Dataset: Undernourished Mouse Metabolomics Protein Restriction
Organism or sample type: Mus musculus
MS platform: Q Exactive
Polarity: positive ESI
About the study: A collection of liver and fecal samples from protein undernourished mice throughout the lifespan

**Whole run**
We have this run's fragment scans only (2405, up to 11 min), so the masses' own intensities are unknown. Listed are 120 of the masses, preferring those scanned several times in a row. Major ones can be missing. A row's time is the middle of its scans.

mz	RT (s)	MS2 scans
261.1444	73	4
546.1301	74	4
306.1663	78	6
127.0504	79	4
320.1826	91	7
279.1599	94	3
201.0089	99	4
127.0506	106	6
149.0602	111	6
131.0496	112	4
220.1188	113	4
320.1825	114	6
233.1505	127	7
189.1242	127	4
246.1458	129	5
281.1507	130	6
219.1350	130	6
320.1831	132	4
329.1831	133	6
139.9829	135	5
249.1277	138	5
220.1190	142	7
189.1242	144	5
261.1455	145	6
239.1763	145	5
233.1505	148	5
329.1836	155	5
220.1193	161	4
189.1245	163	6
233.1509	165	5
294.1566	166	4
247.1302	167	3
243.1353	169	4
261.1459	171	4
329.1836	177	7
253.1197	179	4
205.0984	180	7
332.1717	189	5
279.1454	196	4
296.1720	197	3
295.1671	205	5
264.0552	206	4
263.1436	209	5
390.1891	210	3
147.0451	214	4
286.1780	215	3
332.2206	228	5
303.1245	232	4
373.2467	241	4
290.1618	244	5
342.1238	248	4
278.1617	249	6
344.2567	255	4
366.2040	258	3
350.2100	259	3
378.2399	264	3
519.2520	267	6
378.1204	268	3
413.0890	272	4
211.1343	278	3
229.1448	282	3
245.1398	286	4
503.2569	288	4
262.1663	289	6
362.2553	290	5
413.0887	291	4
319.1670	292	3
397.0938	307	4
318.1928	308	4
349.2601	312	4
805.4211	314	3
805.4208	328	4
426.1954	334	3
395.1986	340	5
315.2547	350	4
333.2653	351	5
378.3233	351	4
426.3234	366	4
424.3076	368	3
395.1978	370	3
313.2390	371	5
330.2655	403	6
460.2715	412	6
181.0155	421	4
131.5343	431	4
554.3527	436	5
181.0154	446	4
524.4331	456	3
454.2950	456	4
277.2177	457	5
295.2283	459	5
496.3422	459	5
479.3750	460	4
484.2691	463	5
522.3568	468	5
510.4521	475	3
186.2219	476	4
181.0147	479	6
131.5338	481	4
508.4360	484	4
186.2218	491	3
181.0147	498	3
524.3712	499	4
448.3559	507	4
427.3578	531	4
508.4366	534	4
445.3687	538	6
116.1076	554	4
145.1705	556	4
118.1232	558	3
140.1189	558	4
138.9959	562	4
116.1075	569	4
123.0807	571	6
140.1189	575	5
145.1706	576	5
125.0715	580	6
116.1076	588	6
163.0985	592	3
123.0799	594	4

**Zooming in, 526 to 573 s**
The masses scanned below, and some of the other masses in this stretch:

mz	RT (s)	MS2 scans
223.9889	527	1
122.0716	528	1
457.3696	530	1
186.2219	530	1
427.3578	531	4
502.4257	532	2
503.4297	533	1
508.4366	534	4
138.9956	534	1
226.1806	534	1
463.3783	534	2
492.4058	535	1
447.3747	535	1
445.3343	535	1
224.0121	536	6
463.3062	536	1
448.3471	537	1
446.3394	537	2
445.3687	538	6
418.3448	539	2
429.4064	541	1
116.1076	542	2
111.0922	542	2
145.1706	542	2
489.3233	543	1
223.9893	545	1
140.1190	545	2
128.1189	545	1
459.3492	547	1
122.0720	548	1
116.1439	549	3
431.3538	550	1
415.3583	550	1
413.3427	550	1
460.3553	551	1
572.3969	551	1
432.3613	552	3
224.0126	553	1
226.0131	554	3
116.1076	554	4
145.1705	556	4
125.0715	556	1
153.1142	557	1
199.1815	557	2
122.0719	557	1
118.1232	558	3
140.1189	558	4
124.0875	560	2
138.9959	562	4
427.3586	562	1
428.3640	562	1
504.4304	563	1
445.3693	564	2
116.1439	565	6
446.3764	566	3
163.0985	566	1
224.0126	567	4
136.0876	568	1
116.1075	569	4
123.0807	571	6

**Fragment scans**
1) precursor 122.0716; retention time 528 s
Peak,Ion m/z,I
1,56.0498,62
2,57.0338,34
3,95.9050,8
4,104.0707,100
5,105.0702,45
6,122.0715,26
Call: Ion formula C6H8N3+; adduct and structure open. This scan alone may not settle the call.

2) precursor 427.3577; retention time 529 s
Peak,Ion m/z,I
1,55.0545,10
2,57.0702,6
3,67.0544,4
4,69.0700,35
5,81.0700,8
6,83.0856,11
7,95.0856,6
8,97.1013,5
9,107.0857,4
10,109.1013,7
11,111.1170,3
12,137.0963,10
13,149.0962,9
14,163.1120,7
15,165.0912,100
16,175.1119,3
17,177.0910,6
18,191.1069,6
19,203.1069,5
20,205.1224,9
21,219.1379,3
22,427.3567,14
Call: C29H47O2+; most likely C29H46O2 as [M+H]+. No structure assigned. Confidence 0.85. Likely class: Prenol lipids.
Structure candidates for C29H46O2 [M+H]+, most likely first: 0.49 CC(C)=CCCC(C)=CCCC(C)CCCC1(C)CCc2c(C)c(O)c(C)c(C)c2O1; 0.51 not listed
Fragment ions: 427.3567 = C29H47O2+ precursor; 205.1224 = C13H17O2+; 203.1069 = C13H15O2+; 191.1069 = C12H15O2+; 177.0910 = C11H13O2+; 165.0912 = C10H13O2+; 163.1120 = C11H15O+; 149.0962 = C10H13O+; 137.0963 = C9H13O+; 109.1013 = C8H13+; 97.1013 = C7H13+; 95.0856 = C7H11+; 83.0856 = C6H11+; 81.0700 = C6H9+; 69.0700 = C5H9+; 67.0544 = C5H7+; 57.0702 = C4H9+; 55.0545 = C4H7+

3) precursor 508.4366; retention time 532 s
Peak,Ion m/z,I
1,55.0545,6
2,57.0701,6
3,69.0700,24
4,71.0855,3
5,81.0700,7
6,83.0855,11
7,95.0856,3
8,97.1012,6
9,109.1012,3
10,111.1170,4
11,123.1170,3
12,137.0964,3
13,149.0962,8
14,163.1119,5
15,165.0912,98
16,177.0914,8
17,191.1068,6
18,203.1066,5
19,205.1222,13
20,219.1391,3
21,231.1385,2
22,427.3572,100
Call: C31H58NO4+; most likely C31H54O4 as [M+NH4]+. No structure assigned. Confidence 0.87. Likely class: Prenol lipids.
Fragment ions: 427.3572 = C29H47O2+; 205.1222 = C13H17O2+; 203.1066 = C13H15O2+; 191.1068 = C12H15O2+; 177.0914 = C11H13O2+; 165.0912 = C10H13O2+; 163.1119 = C11H15O+; 149.0962 = C10H13O+; 111.1170 = C8H15+; 97.1012 = C7H13+; 83.0855 = C6H11+; 81.0700 = C6H9+; 69.0700 = C5H9+; 57.0701 = C4H9+; 55.0545 = C4H7+

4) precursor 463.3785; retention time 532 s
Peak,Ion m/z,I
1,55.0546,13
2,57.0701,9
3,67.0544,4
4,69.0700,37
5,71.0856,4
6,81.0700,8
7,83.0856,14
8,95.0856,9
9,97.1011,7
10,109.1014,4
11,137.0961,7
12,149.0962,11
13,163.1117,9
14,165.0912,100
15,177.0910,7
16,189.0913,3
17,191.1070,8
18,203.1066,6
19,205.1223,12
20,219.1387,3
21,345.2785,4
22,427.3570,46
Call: [M+H]+ of C29H50O4; a weak lead is Cc1c(C)c2c(c(C)c1O)CCC(C)(CCCC(C)CCCC(C)(O)CCCC(C)(C)O)O2 or something close to it. Confidence 0.51. Likely class: Prenol lipids.
Structure candidates for C29H50O4 [M+H]+, most likely first: 0.15 Cc1c(C)c2c(c(C)c1O)CCC(C)(CCCC(C)CCCC(C)(O)CCCC(C)(C)O)O2; 0.05 Cc1c(C)c2c(c(C)c1O)CCC(C)(CCCC(C)CC(O)CC(C)CCCC(C)(C)O)O2; 0.80 not listed
Fragment ions: 427.3570 = C29H47O2+ loss of 2 H2O; 205.1223 = C13H17O2+; 203.1066 = C13H15O2+; 191.1070 = C12H15O2+; 177.0910 = C11H13O2+; 165.0912 = C10H13O2+; 163.1117 = C11H15O+; 149.0962 = C10H13O+; 137.0961 = C9H13O+; 97.1011 = C7H13+; 95.0856 = C7H11+; 83.0856 = C6H11+; 81.0700 = C6H9+; 71.0856 = C5H11+; 69.0700 = C5H9+; 57.0701 = C4H9+; 55.0546 = C4H7+

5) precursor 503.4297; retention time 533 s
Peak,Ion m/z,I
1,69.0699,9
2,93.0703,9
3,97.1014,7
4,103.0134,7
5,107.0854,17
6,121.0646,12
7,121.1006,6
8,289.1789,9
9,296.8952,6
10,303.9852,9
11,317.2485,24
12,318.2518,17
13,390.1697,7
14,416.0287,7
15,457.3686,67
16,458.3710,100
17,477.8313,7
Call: Best ion formula, uncertain: C32H56NO3+. What was isolated is the M+1 isotope of that ion. Confidence 0.70.

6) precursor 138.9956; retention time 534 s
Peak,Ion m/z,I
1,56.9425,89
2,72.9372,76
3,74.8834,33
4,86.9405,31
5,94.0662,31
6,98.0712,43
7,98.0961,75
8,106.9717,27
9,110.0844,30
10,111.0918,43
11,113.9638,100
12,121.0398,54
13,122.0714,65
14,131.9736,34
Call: Reads as iron adduct ion (FeC4H7N2+). Confidence 0.91.

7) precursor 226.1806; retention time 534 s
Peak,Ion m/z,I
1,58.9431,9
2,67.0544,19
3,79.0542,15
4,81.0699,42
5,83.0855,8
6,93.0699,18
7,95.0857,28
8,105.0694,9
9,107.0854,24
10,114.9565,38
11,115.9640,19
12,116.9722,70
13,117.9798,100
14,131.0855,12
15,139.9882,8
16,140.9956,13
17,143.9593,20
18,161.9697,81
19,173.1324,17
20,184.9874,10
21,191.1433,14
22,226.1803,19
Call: Ion formula C13H24NO2+; adduct and structure open. This scan alone may not settle the call. Much of the strong signal is not assigned to this ion.

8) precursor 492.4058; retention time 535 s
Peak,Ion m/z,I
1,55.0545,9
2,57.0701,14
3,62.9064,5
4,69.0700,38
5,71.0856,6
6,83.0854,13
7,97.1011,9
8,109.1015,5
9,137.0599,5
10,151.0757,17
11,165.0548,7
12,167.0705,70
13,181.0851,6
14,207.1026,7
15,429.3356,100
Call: C30H54NO4+; most likely C30H50O4 as [M+NH4]+. No structure assigned. Confidence 0.75.
Fragment ions: 207.1026 = C12H15O3+; 167.0705 = C9H11O3+; 165.0548 = C9H9O3+; 151.0757 = C9H11O2+; 137.0599 = C8H9O2+; 109.1015 = C8H13+; 97.1011 = C7H13+; 83.0854 = C6H11+; 71.0856 = C5H11+; 69.0700 = C5H9+; 57.0701 = C4H9+; 55.0545 = C4H7+

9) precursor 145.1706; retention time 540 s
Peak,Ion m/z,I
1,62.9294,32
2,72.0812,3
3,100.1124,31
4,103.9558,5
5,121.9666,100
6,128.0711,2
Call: C8H21N2+; most likely C8H20N2 as [M+H]+. No structure assigned. Much of the strong signal is not assigned to this ion.

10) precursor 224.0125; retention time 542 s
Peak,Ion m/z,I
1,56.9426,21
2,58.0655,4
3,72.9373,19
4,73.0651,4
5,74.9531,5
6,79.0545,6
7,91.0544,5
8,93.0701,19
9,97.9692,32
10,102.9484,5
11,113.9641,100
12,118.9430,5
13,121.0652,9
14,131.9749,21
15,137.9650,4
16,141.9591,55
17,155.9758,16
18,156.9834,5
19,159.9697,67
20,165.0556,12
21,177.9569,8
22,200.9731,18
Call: Likely inorganic or metal-containing ion. Confidence 0.80.

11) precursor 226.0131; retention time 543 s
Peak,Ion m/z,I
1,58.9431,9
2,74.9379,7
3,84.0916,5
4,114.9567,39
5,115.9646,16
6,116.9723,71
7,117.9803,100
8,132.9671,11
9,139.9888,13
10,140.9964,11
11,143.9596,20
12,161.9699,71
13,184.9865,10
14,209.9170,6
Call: Likely inorganic or metal-containing ion. Confidence 0.80.

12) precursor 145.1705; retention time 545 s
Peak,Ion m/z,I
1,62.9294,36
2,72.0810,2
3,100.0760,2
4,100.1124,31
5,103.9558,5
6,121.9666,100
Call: C8H21N2+; most likely C8H20N2 as [M+H]+. No structure assigned. Much of the strong signal is not assigned to this ion.

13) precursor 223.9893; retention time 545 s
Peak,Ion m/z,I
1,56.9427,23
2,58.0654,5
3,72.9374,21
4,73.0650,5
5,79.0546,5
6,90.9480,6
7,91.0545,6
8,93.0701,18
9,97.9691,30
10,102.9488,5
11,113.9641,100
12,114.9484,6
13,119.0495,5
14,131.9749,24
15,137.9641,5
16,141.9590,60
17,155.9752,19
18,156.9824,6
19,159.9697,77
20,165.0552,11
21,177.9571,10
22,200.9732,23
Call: Likely inorganic or metal-containing ion. Confidence 0.80.

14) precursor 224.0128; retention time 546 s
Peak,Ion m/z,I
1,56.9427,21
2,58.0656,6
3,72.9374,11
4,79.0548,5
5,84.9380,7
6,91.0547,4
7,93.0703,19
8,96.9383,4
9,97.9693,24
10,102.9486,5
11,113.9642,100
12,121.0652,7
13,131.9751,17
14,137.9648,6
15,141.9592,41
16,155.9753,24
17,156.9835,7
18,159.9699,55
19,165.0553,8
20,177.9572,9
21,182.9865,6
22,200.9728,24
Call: Likely inorganic or metal-containing ion. Confidence 0.80.

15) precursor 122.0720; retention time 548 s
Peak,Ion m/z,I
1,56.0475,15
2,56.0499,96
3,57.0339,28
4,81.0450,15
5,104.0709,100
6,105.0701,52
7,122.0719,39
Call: Ion formula C6H8N3+; adduct and structure open. This scan alone may not settle the call.

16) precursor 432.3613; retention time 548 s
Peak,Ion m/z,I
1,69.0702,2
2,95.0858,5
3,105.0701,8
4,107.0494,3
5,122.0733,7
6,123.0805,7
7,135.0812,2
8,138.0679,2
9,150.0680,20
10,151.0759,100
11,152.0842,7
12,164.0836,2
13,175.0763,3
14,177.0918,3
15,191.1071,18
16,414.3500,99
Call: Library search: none. Tentative formulas, best first: C26H46N3O2+, score 0.88. Top candidate: [M+H]+ of C26H45N3O2. Under C26H46N3O2+: assigned ions: 414.3500 C26H44N3O+, 191.1071 C12H15O2+, 151.0759 C9H11O2+, 123.0805 C8H11O+, 105.0701 C8H9+, 95.0858 C7H11+. Precursor loses H2O to 414.3500.

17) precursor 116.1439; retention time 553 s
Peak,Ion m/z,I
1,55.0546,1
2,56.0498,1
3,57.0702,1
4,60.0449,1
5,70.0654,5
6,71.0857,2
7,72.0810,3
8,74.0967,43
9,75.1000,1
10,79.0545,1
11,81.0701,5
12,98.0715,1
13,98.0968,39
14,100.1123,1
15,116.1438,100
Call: C7H18N+; most likely C7H17N as [M+H]+. No structure assigned.

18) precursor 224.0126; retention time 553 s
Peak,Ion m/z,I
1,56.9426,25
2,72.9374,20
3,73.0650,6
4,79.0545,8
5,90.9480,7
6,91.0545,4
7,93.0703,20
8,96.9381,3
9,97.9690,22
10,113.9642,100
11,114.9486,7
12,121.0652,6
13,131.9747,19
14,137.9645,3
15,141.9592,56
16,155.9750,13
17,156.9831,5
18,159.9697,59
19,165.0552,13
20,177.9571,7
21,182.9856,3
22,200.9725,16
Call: Likely inorganic or metal-containing ion. Confidence 0.80.

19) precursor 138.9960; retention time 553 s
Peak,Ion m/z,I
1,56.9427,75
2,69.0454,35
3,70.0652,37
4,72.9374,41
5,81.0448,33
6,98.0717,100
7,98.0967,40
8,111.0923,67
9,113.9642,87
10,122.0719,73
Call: Reads as iron adduct ion (FeC4H7N2+). This scan alone may not settle the call. Confidence 0.89.

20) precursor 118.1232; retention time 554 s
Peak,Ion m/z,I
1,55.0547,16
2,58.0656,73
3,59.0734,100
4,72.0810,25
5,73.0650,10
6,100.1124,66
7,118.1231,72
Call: Likely N,N-Diethylethanolamine, CCN(CC)CCO (C6H15NO, [M+H]+). Confidence 0.85. Likely class: Organonitrogen compounds.
Structure candidates for C6H15NO [M+H]+, most likely first: 0.85 N,N-Diethylethanolamine, CCN(CC)CCO; 0.15 not listed
Fragment ions: 118.1231 = C6H16NO+ precursor; 100.1124 = C6H14N+ loss of H2O; 73.0650 = C4H9O+ loss of C2H7N; 72.0810 = C4H10N+ loss of C2H6O; 58.0656 = C3H8N+ loss of C3H8O; 55.0547 = C4H7+

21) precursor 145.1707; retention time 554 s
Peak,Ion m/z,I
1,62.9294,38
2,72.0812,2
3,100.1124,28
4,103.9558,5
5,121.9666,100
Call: C8H21N2+; most likely C8H20N2 as [M+H]+. No structure assigned. Much of the strong signal is not assigned to this ion.

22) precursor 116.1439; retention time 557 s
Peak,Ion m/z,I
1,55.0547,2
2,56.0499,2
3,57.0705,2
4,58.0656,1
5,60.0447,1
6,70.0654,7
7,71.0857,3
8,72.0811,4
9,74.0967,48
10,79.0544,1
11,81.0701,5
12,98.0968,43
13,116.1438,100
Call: C7H18N+; most likely C7H17N as [M+H]+. No structure assigned.

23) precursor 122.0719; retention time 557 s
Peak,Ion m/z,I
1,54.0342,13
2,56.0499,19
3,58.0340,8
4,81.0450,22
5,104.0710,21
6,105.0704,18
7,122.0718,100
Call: Best ion formula, uncertain: C6H8N3+. Confidence 0.74.
Fragment ions: 122.0718 = C6H8N3+ precursor; 81.0450 = C4H5N2+ loss of C2H3N; 56.0499 = C3H6N+ loss of C3H2N2; 54.0342 = C3H4N+ loss of C3H4N2

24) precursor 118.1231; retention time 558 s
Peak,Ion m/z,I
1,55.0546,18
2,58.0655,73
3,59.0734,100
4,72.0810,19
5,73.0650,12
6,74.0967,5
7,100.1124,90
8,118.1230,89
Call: Likely N,N-Diethylethanolamine, CCN(CC)CCO (C6H15NO, [M+H]+). Confidence 0.85. Likely class: Organonitrogen compounds.
Structure candidates for C6H15NO [M+H]+, most likely first: 0.85 N,N-Diethylethanolamine, CCN(CC)CCO; 0.15 not listed
Fragment ions: 118.1230 = C6H16NO+ precursor; 100.1124 = C6H14N+ loss of H2O; 74.0967 = C4H12N+ loss of C2H4O; 73.0650 = C4H9O+ loss of C2H7N; 72.0810 = C4H10N+ loss of C2H6O; 58.0655 = C3H8N+ loss of C3H8O; 55.0546 = C4H7+

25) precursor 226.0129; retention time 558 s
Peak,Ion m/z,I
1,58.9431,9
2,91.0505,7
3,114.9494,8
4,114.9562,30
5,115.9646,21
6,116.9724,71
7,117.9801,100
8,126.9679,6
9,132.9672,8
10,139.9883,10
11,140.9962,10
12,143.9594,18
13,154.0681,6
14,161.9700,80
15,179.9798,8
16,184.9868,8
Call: Likely inorganic or metal-containing ion. Confidence 0.80.

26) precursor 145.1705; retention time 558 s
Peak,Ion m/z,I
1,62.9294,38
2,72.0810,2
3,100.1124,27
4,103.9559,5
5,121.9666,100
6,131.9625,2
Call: C8H21N2+; most likely C8H20N2 as [M+H]+. No structure assigned. Much of the strong signal is not assigned to this ion.

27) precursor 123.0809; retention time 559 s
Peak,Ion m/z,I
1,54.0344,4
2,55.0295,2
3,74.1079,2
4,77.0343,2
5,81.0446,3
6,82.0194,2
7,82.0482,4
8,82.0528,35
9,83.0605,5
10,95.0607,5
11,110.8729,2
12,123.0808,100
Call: Ion formula C8H11O+; adduct and structure open. This scan alone may not settle the call.

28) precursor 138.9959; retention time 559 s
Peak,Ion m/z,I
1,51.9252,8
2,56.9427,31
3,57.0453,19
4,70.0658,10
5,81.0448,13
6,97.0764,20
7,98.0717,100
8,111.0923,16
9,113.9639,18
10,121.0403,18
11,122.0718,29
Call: Reads as iron adduct ion (FeC4H7N2+). This scan alone may not settle the call. Confidence 0.89.

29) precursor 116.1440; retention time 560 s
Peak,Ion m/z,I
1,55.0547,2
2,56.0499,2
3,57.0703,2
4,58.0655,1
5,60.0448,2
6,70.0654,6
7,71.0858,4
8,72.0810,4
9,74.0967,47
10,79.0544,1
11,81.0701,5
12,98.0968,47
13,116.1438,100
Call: C7H18N+; most likely C7H17N as [M+H]+. No structure assigned.

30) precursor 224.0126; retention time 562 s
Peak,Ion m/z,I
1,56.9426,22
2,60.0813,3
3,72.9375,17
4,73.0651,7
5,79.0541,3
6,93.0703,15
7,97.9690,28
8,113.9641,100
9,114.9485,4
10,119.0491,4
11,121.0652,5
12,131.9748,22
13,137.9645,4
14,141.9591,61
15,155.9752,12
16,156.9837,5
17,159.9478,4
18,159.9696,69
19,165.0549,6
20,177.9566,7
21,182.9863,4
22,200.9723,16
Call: Likely inorganic or metal-containing ion. Confidence 0.80.

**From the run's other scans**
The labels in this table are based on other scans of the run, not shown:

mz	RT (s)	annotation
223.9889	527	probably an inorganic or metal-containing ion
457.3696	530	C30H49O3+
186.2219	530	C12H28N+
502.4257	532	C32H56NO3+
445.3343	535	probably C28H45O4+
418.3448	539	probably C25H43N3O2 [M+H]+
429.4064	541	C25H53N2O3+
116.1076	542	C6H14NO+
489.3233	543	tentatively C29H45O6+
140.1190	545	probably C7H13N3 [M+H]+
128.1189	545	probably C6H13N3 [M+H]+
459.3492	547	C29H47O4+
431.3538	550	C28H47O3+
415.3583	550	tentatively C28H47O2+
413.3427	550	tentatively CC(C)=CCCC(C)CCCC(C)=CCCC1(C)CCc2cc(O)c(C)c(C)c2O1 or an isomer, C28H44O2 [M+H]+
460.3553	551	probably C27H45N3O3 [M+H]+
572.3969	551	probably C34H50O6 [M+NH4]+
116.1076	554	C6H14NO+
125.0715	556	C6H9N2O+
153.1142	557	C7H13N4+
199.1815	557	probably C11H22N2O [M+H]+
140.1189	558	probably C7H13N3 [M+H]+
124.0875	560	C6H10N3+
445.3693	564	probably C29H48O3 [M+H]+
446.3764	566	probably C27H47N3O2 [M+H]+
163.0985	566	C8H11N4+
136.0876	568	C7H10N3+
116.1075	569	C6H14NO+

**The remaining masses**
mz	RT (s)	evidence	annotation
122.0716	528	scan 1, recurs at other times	probably C6H8N3+ (perhaps background, or a peak's tail)
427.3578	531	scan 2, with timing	probably [M+H-2H2O]+ of the molecule that gives 463.3783 (C29H50O4)
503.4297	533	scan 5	perhaps an isotope peak of C32H56NO3+
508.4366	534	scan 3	probably C31H54O4 [M+NH4]+
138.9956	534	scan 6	probably an iron adduct ion
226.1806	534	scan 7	probably C13H24NO2+ (the spectrum may be mixed)
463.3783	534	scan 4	tentatively Cc1c(C)c2c(c(C)c1O)CCC(C)(CCCC(C)CCCC(C)(O)CCCC(C)(C)O)O2 or an isomer, C29H50O4 [M+H]+
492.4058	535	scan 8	probably C30H50O4 [M+NH4]+
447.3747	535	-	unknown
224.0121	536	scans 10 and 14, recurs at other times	probably an inorganic or metal-containing ion (perhaps background, or a peak's tail)
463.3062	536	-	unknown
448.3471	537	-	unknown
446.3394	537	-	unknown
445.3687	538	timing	probably [M+H-H2O]+ of the molecule that gives 463.3783 (C29H50O4)
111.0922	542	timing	probably [M+H-NH3]+ of the molecule that gives 128.1189 (C6H13N3)
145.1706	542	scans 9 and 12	probably C8H20N2 [M+H]+ (the spectrum may be mixed)
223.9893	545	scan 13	probably an inorganic or metal-containing ion
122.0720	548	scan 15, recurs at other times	probably C6H8N3+ (perhaps background, or a peak's tail)
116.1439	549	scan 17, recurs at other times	probably C7H17N [M+H]+ (perhaps background, or a peak's tail)
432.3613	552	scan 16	unknown
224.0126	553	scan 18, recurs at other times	probably an inorganic or metal-containing ion (perhaps background, or a peak's tail)
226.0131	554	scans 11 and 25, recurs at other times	probably an inorganic or metal-containing ion (perhaps background, or a peak's tail)
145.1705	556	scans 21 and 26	probably C8H20N2 [M+H]+ (the spectrum may be mixed)
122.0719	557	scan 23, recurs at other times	tentatively C6H8N3+ (perhaps background, or a peak's tail)
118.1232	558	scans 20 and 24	likely N,N-Diethylethanolamine, C6H15NO [M+H]+, usually a lab contaminant
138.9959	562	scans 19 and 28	probably an iron adduct ion
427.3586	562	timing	probably [M+H-H2O]+ of the molecule that gives 445.3693 (C29H48O3)
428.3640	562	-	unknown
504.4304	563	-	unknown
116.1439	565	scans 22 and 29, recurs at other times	probably C7H17N [M+H]+ (perhaps background, or a peak's tail)
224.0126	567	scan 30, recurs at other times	probably an inorganic or metal-containing ion (perhaps background, or a peak's tail)
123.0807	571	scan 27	probably C8H11O+

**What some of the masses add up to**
- At 534 s, 3 masses probably come from one molecule, tentatively Cc1c(C)c2c(c(C)c1O)CCC(C)(CCCC(C)CCCC(C)(O)CCCC(C)(C)O)O2 or an isomer (C29H50O4): 463.3783 [M+H]+, 445.3687 [M+H-H2O]+ and 427.3578 [M+H-2H2O]+.
- At 545 s, 2 masses probably come from one molecule, C6H13N3: 128.1189 [M+H]+ and 111.0922 [M+H-NH3]+.
- At 564 s, 2 masses probably come from one molecule, C29H48O3: 445.3693 [M+H]+ and 427.3586 [M+H-H2O]+.